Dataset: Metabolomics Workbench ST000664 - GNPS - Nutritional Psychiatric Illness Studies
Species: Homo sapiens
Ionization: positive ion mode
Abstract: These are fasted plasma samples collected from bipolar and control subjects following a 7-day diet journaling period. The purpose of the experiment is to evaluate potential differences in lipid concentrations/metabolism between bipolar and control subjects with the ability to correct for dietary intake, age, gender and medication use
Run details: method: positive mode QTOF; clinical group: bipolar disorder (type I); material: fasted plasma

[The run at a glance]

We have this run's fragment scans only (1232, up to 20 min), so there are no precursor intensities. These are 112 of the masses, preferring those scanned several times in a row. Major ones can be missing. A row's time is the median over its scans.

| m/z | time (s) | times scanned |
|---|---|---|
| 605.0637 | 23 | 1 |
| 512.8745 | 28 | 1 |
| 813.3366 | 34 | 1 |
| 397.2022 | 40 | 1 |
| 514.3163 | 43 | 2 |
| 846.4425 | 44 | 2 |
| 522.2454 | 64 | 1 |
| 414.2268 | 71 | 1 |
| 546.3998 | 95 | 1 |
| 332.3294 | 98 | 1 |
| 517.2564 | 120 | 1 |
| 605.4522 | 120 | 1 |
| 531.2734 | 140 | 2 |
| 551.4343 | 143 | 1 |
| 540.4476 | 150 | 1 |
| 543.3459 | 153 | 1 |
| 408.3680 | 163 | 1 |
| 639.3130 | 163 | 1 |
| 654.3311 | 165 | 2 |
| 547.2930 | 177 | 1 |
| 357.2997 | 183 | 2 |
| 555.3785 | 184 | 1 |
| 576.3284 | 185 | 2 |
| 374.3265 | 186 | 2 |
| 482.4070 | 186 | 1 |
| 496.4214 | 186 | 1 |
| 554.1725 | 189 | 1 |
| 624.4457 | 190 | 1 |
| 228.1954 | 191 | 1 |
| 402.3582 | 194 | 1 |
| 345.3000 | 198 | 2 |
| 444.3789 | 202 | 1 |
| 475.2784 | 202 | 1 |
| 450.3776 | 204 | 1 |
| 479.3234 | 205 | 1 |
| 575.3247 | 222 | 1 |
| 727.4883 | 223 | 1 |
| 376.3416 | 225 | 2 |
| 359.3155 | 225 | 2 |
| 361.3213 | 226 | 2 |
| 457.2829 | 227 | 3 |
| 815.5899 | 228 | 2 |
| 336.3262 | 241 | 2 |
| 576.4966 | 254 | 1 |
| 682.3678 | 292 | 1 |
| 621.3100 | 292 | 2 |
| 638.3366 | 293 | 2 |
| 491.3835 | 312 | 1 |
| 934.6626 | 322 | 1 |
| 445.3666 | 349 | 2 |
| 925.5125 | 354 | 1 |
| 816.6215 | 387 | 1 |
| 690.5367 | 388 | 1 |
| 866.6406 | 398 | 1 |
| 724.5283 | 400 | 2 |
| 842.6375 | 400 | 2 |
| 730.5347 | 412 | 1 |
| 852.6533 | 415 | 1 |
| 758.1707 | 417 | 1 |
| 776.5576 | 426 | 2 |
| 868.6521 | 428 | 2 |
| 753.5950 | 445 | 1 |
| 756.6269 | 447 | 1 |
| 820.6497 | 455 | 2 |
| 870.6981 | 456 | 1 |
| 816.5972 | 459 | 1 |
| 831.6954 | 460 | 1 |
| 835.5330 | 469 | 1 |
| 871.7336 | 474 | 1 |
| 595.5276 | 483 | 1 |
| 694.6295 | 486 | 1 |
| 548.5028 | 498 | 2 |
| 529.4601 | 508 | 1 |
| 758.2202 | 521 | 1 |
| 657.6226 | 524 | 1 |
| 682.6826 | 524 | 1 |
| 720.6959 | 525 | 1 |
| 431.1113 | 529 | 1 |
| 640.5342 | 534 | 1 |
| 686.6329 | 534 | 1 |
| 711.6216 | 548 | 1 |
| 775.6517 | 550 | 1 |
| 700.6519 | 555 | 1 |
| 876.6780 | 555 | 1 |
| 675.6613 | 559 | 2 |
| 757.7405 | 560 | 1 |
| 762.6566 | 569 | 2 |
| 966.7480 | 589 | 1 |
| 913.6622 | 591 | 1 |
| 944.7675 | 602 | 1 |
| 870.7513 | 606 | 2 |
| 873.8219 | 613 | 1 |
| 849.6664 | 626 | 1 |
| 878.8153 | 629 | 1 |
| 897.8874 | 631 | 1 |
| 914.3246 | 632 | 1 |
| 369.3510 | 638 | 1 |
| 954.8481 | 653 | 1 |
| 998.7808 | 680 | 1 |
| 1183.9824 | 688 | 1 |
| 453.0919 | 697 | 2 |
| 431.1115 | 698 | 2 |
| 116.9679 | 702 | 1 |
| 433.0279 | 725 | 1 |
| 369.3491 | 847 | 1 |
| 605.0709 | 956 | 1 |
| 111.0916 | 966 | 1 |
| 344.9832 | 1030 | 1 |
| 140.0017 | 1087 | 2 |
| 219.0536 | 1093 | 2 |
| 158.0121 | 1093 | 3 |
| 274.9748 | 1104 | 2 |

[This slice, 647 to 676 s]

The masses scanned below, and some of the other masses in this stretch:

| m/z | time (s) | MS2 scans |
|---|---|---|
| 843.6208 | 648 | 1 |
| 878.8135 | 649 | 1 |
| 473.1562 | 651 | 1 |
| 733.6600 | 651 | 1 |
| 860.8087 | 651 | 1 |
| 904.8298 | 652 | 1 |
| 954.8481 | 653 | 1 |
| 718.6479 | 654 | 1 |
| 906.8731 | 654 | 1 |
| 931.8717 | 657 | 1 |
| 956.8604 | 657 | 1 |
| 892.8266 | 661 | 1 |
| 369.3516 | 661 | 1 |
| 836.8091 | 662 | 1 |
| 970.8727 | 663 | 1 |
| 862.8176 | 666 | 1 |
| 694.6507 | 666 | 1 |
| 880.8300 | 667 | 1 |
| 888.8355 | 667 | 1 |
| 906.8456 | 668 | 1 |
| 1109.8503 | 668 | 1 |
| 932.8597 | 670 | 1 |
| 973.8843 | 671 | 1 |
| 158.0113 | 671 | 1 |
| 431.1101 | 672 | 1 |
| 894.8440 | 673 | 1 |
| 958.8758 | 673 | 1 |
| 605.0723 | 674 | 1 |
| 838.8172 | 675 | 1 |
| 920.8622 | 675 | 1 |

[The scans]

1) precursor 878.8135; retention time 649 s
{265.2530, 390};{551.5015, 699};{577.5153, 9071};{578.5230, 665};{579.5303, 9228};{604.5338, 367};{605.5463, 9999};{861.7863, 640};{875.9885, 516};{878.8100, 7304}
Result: Lipid: TG 52:1 (C55H104O6, [M+NH4]+).
Peak assignments: 878.8100: precursor | 861.7863: C55H105O6+ loss of NH3 | 551.5015: C35H67O4+

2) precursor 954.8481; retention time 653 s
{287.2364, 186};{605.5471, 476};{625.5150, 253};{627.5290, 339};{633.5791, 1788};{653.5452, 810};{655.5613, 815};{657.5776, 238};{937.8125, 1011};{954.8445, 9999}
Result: Ion formula C61H112NO6+; adduct and structure open. Confidence 1.00.
Peak assignments: 954.8445: precursor | 633.5791: C41H77O4+ | 605.5471: C39H73O4+ | 287.2364: C20H31O+

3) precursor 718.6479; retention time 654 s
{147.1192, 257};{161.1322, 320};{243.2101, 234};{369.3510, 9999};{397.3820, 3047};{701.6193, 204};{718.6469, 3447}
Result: cholesteryl ester; CE 22:4; C49H80O2; [M+NH4]+.
Peak assignments: 718.6469: precursor | 397.3820: C29H49+ | 369.3510: C27H45+

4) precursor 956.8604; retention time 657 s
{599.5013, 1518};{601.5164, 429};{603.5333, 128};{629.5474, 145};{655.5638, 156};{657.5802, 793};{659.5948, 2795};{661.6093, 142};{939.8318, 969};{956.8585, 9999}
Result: Ion formula C61H114NO6+; adduct and structure open. Confidence 1.00.
Peak assignments: 956.8585: precursor | 661.6093: C43H81O4+ | 659.5948: C43H79O4+ | 657.5802: C43H77O4+ | 655.5638: C43H75O4+ | 629.5474: C41H73O4+ | 603.5333: C39H71O4+ | 601.5164: C39H69O4+ | 599.5013: C39H67O4+

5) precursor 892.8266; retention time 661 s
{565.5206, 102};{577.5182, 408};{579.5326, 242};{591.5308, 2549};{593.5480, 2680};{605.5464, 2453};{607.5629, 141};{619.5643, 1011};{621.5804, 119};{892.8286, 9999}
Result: triacylglycerol; TG 53:1; C56H106O6; [M+NH4]+.
Peak assignments: 892.8286: precursor | 621.5804: C40H77O4+ | 619.5643: C40H75O4+ | 607.5629: C39H75O4+ | 593.5480: C38H73O4+ | 579.5326: C37H71O4+ | 577.5182: C37H69O4+

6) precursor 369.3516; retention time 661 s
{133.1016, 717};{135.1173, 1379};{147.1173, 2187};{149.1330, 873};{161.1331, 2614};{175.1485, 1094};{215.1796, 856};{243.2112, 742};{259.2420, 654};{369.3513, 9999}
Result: Ion formula C27H45+; adduct and structure open. Confidence 1.00.
Peak assignments: 369.3513: precursor | 259.2420: C19H31+ loss of C8H14 | 243.2112: C18H27+ loss of C9H18 | 215.1796: C16H23+ loss of C11H22 | 175.1485: C13H19+ loss of C14H26 | 161.1331: C12H17+ | 149.1330: C11H17+ | 147.1173: C11H15+ | 135.1173: C10H15+ | 133.1016: C10H13+

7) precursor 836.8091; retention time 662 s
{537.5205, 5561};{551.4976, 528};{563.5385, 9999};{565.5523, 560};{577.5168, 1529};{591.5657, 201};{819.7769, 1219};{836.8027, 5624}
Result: Ion formula probably C53H106NO5+.
Peak assignments: 836.8027: precursor | 819.7769: C53H103O5+ loss of NH3 | 565.5523: C37H73O3+ | 563.5385: C37H71O3+

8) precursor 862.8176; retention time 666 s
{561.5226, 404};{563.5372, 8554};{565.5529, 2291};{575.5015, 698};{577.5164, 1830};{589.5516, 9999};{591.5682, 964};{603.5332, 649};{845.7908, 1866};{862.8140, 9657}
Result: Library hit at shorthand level: TG O-52:2 | C55H104O5 | [M+NH4]+.
Peak assignments: 591.5682: C39H75O3+ | 577.5164: C37H69O4+ | 563.5372: C37H71O3+ | 561.5226: C37H69O3+

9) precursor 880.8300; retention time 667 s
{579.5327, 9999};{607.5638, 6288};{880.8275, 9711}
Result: Likely formula C55H106O6 ([M+NH4]+, ion C55H110NO6+). Confidence 1.00.
Peak assignments: 880.8275: precursor | 607.5638: C39H75O4+ | 579.5327: C37H71O4+

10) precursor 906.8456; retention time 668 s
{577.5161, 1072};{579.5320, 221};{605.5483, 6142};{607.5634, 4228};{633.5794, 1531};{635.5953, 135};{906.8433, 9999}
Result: [M+NH4]+ of TG 54:1, C57H108O6 (rule-based lipid annotation). Only the total of carbons and double bonds is known.
Peak assignments: 906.8433: precursor | 633.5794: C41H77O4+ | 607.5634: C39H75O4+ | 605.5483: C39H73O4+ | 577.5161: C37H69O4+

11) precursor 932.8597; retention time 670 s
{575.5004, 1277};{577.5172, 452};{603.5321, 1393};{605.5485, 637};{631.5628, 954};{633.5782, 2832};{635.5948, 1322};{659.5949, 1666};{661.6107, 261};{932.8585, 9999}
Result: [M+NH4]+ of TG 56:2, C59H110O6 (rule-based lipid annotation).
Peak assignments: 932.8585: precursor | 661.6107: C43H81O4+ | 659.5949: C43H79O4+ | 635.5948: C41H79O4+ | 633.5782: C41H77O4+ | 631.5628: C41H75O4+ | 605.5485: C39H73O4+ | 603.5321: C39H71O4+ | 577.5172: C37H69O4+ | 575.5004: C37H67O4+

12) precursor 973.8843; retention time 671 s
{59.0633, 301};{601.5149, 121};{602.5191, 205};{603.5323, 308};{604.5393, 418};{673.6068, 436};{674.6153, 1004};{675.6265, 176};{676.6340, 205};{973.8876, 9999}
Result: Ion formula probably C61H117N2O6+. Another ion of the same compound would help confirm this. Confidence 0.87.
Peak assignments: 973.8876: precursor | 674.6153: C43H80NO4+ | 673.6068: C39H81N2O6+ | 602.5191: C38H68NO4+ | 601.5149: C34H69N2O6+

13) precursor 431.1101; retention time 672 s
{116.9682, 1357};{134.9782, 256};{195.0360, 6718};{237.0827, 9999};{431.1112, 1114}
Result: Tentative formulas, best first: C21H18F3N4OS+, score 0.21.

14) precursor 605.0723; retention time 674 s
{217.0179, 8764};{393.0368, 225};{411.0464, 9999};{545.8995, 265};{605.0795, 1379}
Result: Tentative formulas, best first: C24H22NaO17+, score 0.16.

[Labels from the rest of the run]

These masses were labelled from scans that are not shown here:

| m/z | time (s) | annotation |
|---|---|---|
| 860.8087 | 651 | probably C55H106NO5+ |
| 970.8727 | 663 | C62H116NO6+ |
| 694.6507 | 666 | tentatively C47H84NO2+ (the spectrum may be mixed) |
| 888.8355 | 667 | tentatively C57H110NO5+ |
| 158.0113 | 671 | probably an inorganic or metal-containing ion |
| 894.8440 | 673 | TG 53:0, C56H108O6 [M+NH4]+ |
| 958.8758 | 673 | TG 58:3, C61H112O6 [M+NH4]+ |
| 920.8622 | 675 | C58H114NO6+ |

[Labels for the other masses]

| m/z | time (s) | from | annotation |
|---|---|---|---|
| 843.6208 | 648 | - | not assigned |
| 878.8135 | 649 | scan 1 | TG 52:1, C55H104O6 [M+NH4]+ |
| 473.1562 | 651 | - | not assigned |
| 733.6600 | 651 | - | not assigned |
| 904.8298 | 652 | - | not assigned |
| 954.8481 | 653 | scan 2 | C61H112NO6+ |
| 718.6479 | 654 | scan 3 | CE 22:4, C49H80O2 [M+NH4]+ |
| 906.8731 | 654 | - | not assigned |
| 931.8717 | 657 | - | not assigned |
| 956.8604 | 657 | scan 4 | C61H114NO6+ |
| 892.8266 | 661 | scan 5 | TG 53:1, C56H106O6 [M+NH4]+ |
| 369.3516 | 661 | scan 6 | C27H45+ |
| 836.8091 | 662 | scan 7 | tentatively C53H106NO5+ |
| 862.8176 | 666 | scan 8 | putatively TG O-52:2, C55H104O5 [M+NH4]+ |
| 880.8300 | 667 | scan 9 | probably C55H106O6 [M+NH4]+ |
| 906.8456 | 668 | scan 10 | TG 54:1, C57H108O6 [M+NH4]+ |
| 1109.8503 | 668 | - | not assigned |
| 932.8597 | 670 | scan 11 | TG 56:2, C59H110O6 [M+NH4]+ |
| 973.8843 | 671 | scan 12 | tentatively C61H117N2O6+ |
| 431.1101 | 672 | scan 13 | not assigned |
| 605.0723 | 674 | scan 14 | not assigned |
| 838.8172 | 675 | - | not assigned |